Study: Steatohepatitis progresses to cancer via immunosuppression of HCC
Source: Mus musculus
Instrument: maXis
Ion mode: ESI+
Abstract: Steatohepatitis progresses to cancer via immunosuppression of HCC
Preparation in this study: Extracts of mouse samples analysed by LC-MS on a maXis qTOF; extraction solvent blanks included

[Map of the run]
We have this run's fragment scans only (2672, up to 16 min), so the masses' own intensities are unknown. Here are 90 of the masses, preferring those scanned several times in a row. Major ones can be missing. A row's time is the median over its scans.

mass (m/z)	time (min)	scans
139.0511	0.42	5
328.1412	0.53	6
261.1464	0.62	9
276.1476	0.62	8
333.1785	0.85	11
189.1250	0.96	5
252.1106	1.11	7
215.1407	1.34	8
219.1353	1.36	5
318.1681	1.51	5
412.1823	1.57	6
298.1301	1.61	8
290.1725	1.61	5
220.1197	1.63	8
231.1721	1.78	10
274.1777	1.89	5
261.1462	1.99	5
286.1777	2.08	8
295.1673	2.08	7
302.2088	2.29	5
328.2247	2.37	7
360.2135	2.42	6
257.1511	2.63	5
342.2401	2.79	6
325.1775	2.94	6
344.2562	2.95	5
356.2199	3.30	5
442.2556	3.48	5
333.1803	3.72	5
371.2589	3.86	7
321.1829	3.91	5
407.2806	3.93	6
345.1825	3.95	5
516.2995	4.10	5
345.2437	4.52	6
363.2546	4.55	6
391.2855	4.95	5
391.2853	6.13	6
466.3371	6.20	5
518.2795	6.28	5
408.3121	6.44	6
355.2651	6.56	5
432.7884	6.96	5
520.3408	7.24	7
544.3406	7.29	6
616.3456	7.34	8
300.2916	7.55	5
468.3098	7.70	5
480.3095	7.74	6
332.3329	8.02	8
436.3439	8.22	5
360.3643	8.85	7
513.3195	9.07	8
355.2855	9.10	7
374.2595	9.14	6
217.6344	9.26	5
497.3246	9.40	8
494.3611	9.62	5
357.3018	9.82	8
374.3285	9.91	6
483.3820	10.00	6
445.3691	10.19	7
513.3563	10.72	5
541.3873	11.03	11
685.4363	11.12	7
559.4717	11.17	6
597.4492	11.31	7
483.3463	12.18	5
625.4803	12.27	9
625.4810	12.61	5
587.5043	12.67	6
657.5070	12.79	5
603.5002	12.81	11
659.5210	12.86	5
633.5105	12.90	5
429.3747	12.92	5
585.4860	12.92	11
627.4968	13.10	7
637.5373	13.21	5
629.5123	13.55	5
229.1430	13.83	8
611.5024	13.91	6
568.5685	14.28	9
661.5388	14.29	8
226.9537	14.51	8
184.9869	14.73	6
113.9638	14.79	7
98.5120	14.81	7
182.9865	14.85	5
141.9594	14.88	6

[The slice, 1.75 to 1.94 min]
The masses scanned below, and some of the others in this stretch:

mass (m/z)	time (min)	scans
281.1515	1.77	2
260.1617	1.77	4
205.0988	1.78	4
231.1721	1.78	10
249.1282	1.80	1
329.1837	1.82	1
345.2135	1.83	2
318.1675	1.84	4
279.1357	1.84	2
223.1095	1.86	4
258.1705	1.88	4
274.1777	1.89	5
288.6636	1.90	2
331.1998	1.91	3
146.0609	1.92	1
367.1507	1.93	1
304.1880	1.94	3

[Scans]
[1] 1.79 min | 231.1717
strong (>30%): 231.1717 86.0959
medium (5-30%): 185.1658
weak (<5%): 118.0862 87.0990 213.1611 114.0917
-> [M+H]+ of C11H22N2O3; a weak lead is H-Ile-Val-OH, CCC(C)C(N)C(=O)NC(C(=O)O)C(C)C or something close to it. (p = 0.55). Class: Carboxylic acids and derivatives.
Ranked candidates for C11H22N2O3 [M+H]+: H-Ile-Val-OH, CCC(C)C(N)C(=O)NC(C(=O)O)C(C)C 0.50; Leucylvaline, CC(C)CC(N)C(=O)NC(C(=O)O)C(C)C 0.06; not listed 0.44
Annotated peaks: 231.1717 precursor; 213.1611 C11H21N2O2+ loss of H2O; 185.1658 C10H21N2O+ loss of CH2O2; 118.0862 C5H12NO2+; 114.0917 C6H12NO+; 86.0959 C5H12N+

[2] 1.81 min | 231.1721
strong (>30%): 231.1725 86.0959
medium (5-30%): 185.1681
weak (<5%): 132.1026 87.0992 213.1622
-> C11H23N2O3+; most likely C11H22N2O3 as [M+H]+. No structure assigned. (p = 0.99). Class: Carboxylic acids and derivatives.
Annotated peaks: 231.1725 precursor; 213.1622 C11H21N2O2+ loss of H2O; 132.1026 C6H14NO2+ loss of C5H9NO; 86.0959 C5H12N+

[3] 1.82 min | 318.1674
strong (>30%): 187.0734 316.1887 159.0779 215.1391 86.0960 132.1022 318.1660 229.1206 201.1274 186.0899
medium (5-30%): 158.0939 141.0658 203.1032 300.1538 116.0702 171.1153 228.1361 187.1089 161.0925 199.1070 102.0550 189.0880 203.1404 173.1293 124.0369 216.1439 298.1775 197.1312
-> C13H24N3O6+; most likely C13H23N3O6 as [M+H]+. No structure assigned. (p = 0.91).
Annotated peaks: 318.1660 precursor; 300.1538 C13H22N3O5+ loss of H2O; 229.1206 C10H17N2O4+ loss of C3H7NO2; 228.1361 C10H18N3O3+ loss of C3H6O3; 215.1391 C10H19N2O3+; 203.1404 C9H19N2O3+; 203.1032 C8H15N2O4+; 199.1070 C9H15N2O3+; 197.1312 C10H17N2O2+; 189.0880 C7H13N2O4+; 187.1089 C8H15N2O3+; 187.0734 C7H11N2O4+; 173.1293 C8H17N2O2+; 171.1153 C8H15N2O2+; 161.0925 C6H13N2O3+; 159.0779 C6H11N2O3+; 158.0939 C6H12N3O2+; 141.0658 C6H9N2O2+; 132.1022 C6H14NO2+; 116.0702 C5H10NO2+; 102.0550 C4H8NO2+; 86.0960 C5H12N+

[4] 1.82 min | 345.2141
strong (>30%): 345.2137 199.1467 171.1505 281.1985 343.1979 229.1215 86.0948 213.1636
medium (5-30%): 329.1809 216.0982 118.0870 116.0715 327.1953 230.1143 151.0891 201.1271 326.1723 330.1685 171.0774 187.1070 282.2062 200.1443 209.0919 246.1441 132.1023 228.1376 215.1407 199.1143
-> Ion formula probably C15H29N4O5+. Another ion of the same compound would help confirm this. (p = 0.68).
Annotated peaks: 345.2137 precursor; 329.1809 C14H25N4O5+ loss of CH4; 281.1985 C14H25N4O2+ loss of CH2O2 + H2O; 246.1441 C10H20N3O4+ loss of C5H9NO; 230.1143 C9H16N3O4+; 216.0982 C8H14N3O4+; 215.1407 C10H19N2O3+; 200.1443 C14H18N+; 199.1467 C10H19N2O2+; 187.1070 C8H15N2O3+; 171.1505 C9H19N2O+; 171.0774 C7H11N2O3+; 132.1023 C6H14NO2+; 118.0870 C5H12NO2+; 116.0715 C5H10NO2+

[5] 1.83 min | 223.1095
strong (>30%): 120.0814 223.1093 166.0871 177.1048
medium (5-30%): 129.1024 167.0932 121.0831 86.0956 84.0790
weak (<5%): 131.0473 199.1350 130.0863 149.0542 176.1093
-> [M+H]+ of C11H14N2O3. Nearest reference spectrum Glycyl-L-phenylalanine, c1cccc(CC(NC(=O)CN)C(=O)O)c1; the fit is partial, so an isomer is as likely. Class: Organic acids and derivatives > Carboxylic acids and derivatives.
Annotated peaks: 223.1093 precursor; 177.1048 C10H13N2O+ loss of CH2O2; 166.0871 C9H12NO2+ loss of C2H3NO; 131.0473 C4H7N2O3+ loss of C7H8; 120.0814 C8H10N+

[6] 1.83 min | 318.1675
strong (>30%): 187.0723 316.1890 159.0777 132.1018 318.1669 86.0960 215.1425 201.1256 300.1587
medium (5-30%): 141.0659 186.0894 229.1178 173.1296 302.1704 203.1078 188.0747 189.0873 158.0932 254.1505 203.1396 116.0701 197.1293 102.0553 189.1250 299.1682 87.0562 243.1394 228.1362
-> C13H24N3O6+; most likely C13H23N3O6 as [M+H]+. No structure assigned. (p = 0.96).
Annotated peaks: 318.1669 precursor; 300.1587 C13H22N3O5+ loss of H2O; 254.1505 C12H20N3O3+ loss of CH2O2 + H2O; 229.1178 C10H17N2O4+ loss of C3H7NO2; 228.1362 C10H18N3O3+ loss of C3H6O3; 203.1396 C9H19N2O3+; 201.1256 C9H17N2O3+; 197.1293 C10H17N2O2+; 189.1250 C8H17N2O3+; 189.0873 C7H13N2O4+; 187.0723 C7H11N2O4+; 173.1296 C8H17N2O2+; 159.0777 C6H11N2O3+; 158.0932 C6H12N3O2+; 141.0659 C6H9N2O2+; 132.1018 C6H14NO2+; 116.0701 C5H10NO2+; 102.0553 C4H8NO2+; 87.0562 C3H7N2O+; 86.0960 C5H12N+

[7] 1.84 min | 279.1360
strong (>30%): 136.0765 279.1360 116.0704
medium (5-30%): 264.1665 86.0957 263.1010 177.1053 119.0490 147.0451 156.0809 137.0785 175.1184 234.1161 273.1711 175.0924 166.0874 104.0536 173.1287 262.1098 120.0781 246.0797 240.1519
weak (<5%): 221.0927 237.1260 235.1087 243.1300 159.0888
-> [M+H]+ of C14H18N2O4; a weak lead is tyrosyl-proline, NC(Cc1ccc(O)cc1)C(=O)N1CCCC1C(=O)O or something close to it. (p = 0.64). Class: Carboxylic acids and derivatives.
Ranked candidates for C14H18N2O4 [M+H]+: tyrosyl-proline, NC(Cc1ccc(O)cc1)C(=O)N1CCCC1C(=O)O 0.42; not listed 0.58
Annotated peaks: 279.1360 precursor; 263.1010 C13H15N2O4+ loss of CH4; 262.1098 C14H16NO4+ loss of NH3; 237.1260 C12H17N2O3+ loss of C2H2O; 235.1087 C12H15N2O3+ loss of C2H4O; 234.1161 C13H16NO3+ loss of CH3NO; 221.0927 C11H13N2O3+ loss of C3H6O; 166.0874 C9H12NO2+; 156.0809 C11H10N+; 147.0451 C9H7O2+; 136.0765 C8H10NO+; 119.0490 C8H7O+; 116.0704 C5H10NO2+; 86.0957 C5H12N+

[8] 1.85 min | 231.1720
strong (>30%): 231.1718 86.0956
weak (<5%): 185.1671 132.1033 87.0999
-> [M+H]+ of C11H22N2O3; a weak lead is H-Ile-Val-OH, CCC(C)C(N)C(=O)NC(C(=O)O)C(C)C or something close to it. (p = 0.51). Class: Carboxylic acids and derivatives.
Annotated peaks: 231.1718 precursor; 185.1671 C10H21N2O+ loss of CH2O2; 132.1033 C6H14NO2+ loss of C5H9NO; 86.0956 C5H12N+

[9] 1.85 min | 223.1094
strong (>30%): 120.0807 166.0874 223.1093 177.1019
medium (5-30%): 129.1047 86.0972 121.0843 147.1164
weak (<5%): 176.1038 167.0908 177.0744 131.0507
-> [M+H]+ of C11H14N2O3. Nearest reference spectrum Glycyl-L-phenylalanine, NCC(=O)NC(Cc1ccccc1)C(=O)O; the fit is partial, so an isomer is as likely. Class: Organic acids and derivatives / Carboxylic acids and derivatives.
Annotated peaks: 223.1093 precursor; 177.1019 C10H13N2O+ loss of CH2O2; 166.0874 C9H12NO2+ loss of C2H3NO; 131.0507 C9H7O+ loss of C2H8N2O2; 120.0807 C8H10N+

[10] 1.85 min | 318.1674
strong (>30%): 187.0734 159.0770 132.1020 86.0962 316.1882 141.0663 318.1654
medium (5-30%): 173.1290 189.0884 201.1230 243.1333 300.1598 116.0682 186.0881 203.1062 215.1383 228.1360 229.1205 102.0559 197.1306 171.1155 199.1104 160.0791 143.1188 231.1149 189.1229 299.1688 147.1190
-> C13H24N3O6+; most likely C13H23N3O6 as [M+H]+. No structure assigned. (p = 0.82).
Ranked candidates for C13H23N3O6 [M+H]+: Asp-Ala-Ile, CCC(C)C(NC(=O)C(C)NC(=O)C(N)CC(=O)O)C(=O)O 0.14; Gly-Glu-Ile, CCC(C)C(NC(=O)C(CCC(=O)O)NC(=O)CN)C(=O)O 0.11; Ala-Asp-Leu, CC(C)CC(NC(=O)C(CC(=O)O)NC(=O)C(C)N)C(=O)O 0.08; Glu-Gly-Ile, CCC(C)C(NC(=O)CNC(=O)C(N)CCC(=O)O)C(=O)O 0.06; Gly-Glu-Leu, CC(C)CC(NC(=O)C(CCC(=O)O)NC(=O)CN)C(=O)O 0.05; not listed 0.56
Annotated peaks: 318.1654 precursor; 300.1598 C13H22N3O5+ loss of H2O; 243.1333 C11H19N2O4+ loss of C2H5NO2; 229.1205 C10H17N2O4+ loss of C3H7NO2; 228.1360 C10H18N3O3+ loss of C3H6O3; 215.1383 C10H19N2O3+; 201.1230 C9H17N2O3+; 199.1104 C9H15N2O3+; 197.1306 C10H17N2O2+; 189.1229 C8H17N2O3+; 189.0884 C7H13N2O4+; 187.0734 C7H11N2O4+; 186.0881 C7H12N3O3+; 173.1290 C8H17N2O2+; 159.0770 C6H11N2O3+; 147.1190 C11H15+; 143.1188 C7H15N2O+; 141.0663 C6H9N2O2+; 132.1020 C6H14NO2+; 102.0559 C4H8NO2+; 86.0962 C5H12N+

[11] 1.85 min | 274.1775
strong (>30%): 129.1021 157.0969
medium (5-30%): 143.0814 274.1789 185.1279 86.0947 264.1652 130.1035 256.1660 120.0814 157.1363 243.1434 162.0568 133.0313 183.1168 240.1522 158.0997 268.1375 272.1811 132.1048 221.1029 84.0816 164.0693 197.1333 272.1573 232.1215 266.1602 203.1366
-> Ion formula probably C12H24N3O4+. (p = 0.61).
Ranked candidates for C12H23N3O4 [M+H]+: Gly-Val-Val, CC(C)C(NC(=O)C(NC(=O)CN)C(C)C)C(=O)O 0.15; not listed 0.85
Annotated peaks: 274.1789 precursor; 256.1660 C12H22N3O3+ loss of H2O; 185.1279 C9H17N2O2+ loss of C3H7NO2; 164.0693 C9H10NO2+; 157.0969 C7H13N2O2+; 143.0814 C6H11N2O2+; 129.1021 C6H13N2O+; 120.0814 C8H10N+; 84.0816 C5H10N+

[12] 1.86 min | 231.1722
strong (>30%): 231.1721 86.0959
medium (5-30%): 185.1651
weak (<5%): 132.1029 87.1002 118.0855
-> [M+H]+ of C11H22N2O3; a weak lead is H-Ile-Val-OH, CCC(C)C(N)C(=O)NC(C(=O)O)C(C)C or something close to it. (p = 0.51). Class: Carboxylic acids and derivatives.
Annotated peaks: 231.1721 precursor; 185.1651 C10H21N2O+ loss of CH2O2; 132.1029 C6H14NO2+ loss of C5H9NO; 118.0855 C5H12NO2+; 86.0959 C5H12N+

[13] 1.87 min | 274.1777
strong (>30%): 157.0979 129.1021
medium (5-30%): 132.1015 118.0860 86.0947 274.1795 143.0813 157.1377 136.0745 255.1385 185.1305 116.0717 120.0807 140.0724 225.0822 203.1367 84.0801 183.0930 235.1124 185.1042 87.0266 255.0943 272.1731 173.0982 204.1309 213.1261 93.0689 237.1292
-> C12H24N3O4+; most likely C12H23N3O4 as [M+H]+. No structure assigned. (p = 0.93).
Annotated peaks: 213.1261 C10H17N2O3+ loss of C2H7NO; 185.1305 C9H17N2O2+ loss of C3H7NO2; 157.0979 C7H13N2O2+; 143.0813 C6H11N2O2+; 140.0724 C7H10NO2+; 136.0745 C8H10NO+; 132.1015 C6H14NO2+; 129.1021 C6H13N2O+; 120.0807 C8H10N+; 118.0860 C5H12NO2+; 116.0717 C5H10NO2+; 93.0689 C7H9+; 84.0801 C5H10N+

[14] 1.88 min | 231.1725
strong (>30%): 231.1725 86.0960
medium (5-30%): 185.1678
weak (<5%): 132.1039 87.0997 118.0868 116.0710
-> The ion is C11H23N2O3+. (p = 1.00). Class: Carboxylic acids and derivatives.
Annotated peaks: 231.1725 precursor; 132.1039 C6H14NO2+ loss of C5H9NO; 118.0868 C5H12NO2+; 116.0710 C5H10NO2+; 86.0960 C5H12N+

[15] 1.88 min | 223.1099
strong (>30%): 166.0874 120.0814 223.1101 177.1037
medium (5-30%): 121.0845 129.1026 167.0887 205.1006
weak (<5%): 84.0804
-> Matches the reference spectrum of Glycyl-L-phenylalanine. Formula C11H14N2O3, ion [M+H]+, structure NCC(=O)NC(Cc1ccccc1)C(=O)O. A positional isomer or stereoisomer could give the same spectrum. Compound class: Organic acids and derivatives > Carboxylic acids and derivatives.
Annotated peaks: 223.1101 precursor; 177.1037 C10H13N2O+ loss of CH2O2; 166.0874 C9H12NO2+ from *NC(Cc1ccccc1)C(=O)O; 120.0814 C8H10N+ phenylalanine immonium

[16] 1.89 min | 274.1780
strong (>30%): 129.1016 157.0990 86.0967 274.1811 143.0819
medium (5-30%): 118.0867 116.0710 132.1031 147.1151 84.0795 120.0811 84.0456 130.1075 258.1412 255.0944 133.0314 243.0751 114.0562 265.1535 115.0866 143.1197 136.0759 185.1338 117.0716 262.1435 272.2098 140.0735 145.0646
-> C12H24N3O4+; most likely C12H23N3O4 as [M+H]+. No structure assigned. (p = 0.95).
Annotated peaks: 157.0990 C7H13N2O2+; 147.1151 C6H15N2O2+; 145.0646 C10H9O+; 143.1197 C7H15N2O+; 143.0819 C6H11N2O2+; 136.0759 C8H10NO+; 132.1031 C6H14NO2+; 129.1016 C6H13N2O+; 120.0811 C8H10N+; 118.0867 C5H12NO2+; 116.0710 C5H10NO2+; 115.0866 C5H11N2O+; 114.0562 C5H8NO2+; 86.0967 C5H12N+; 84.0795 C5H10N+; 84.0456 C4H6NO+

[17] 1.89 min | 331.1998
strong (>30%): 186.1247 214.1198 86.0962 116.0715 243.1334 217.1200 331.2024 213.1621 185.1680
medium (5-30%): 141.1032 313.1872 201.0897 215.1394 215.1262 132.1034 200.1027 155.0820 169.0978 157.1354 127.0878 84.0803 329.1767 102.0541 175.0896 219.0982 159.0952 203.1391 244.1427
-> C14H27N4O5+; most likely C14H26N4O5 as [M+H]+. No structure assigned. (p = 0.96).
Annotated peaks: 331.2024 precursor; 313.1872 C14H25N4O4+ loss of H2O; 243.1334 C11H19N2O4+ loss of C3H8N2O; 219.0982 C8H15N2O5+; 217.1200 C9H17N2O4+; 215.1394 C10H19N2O3+; 214.1198 C9H16N3O3+; 213.1621 C11H21N2O2+; 203.1391 C9H19N2O3+; 200.1027 C8H14N3O3+; 186.1247 C8H16N3O2+; 169.0978 C8H13N2O2+; 157.1354 C8H17N2O+; 155.0820 C7H11N2O2+; 141.1032 C7H13N2O+; 132.1034 C6H14NO2+; 127.0878 C6H11N2O+; 116.0715 C5H10NO2+; 86.0962 C5H12N+; 84.0803 C5H10N+

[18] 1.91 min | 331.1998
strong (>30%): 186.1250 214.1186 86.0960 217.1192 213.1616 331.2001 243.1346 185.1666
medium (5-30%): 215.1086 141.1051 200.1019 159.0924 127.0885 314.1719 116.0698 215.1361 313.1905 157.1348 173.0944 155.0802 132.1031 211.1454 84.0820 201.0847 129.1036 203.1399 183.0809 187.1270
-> C14H27N4O5+; most likely C14H26N4O5 as [M+H]+. No structure assigned. (p = 0.96).
Annotated peaks: 331.2001 precursor; 314.1719 C14H24N3O5+ loss of NH3; 313.1905 C14H25N4O4+ loss of H2O; 243.1346 C11H19N2O4+ loss of C3H8N2O; 217.1192 C9H17N2O4+; 214.1186 C9H16N3O3+; 213.1616 C11H21N2O2+; 211.1454 C11H19N2O2+; 203.1399 C9H19N2O3+; 200.1019 C8H14N3O3+; 186.1250 C8H16N3O2+; 185.1666 C10H21N2O+; 173.0944 C7H13N2O3+; 159.0924 C10H11N2+; 157.1348 C8H17N2O+; 155.0802 C7H11N2O2+; 132.1031 C6H14NO2+; 129.1036 C6H13N2O+; 127.0885 C6H11N2O+; 86.0960 C5H12N+; 84.0820 C5H10N+

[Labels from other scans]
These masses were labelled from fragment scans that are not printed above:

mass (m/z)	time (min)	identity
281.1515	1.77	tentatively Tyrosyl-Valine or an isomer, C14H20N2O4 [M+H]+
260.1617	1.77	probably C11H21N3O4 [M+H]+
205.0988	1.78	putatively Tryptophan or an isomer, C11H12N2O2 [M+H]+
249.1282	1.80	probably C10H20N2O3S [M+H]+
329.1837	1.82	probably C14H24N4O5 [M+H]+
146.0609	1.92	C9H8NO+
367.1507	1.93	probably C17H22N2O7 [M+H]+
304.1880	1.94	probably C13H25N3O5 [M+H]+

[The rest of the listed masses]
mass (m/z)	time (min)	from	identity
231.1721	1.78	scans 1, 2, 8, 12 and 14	tentatively H-Ile-Val-OH or an isomer, C11H22N2O3 [M+H]+
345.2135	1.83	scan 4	tentatively C15H29N4O5+
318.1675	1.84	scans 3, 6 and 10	probably C13H23N3O6 [M+H]+
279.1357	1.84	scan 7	tentatively tyrosyl-proline or an isomer, C14H18N2O4 [M+H]+
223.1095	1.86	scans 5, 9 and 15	putatively Glycyl-L-phenylalanine, C11H14N2O3 [M+H]+
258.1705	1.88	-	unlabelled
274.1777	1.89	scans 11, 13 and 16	probably C12H23N3O4 [M+H]+
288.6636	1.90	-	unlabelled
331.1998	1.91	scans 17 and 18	probably C14H26N4O5 [M+H]+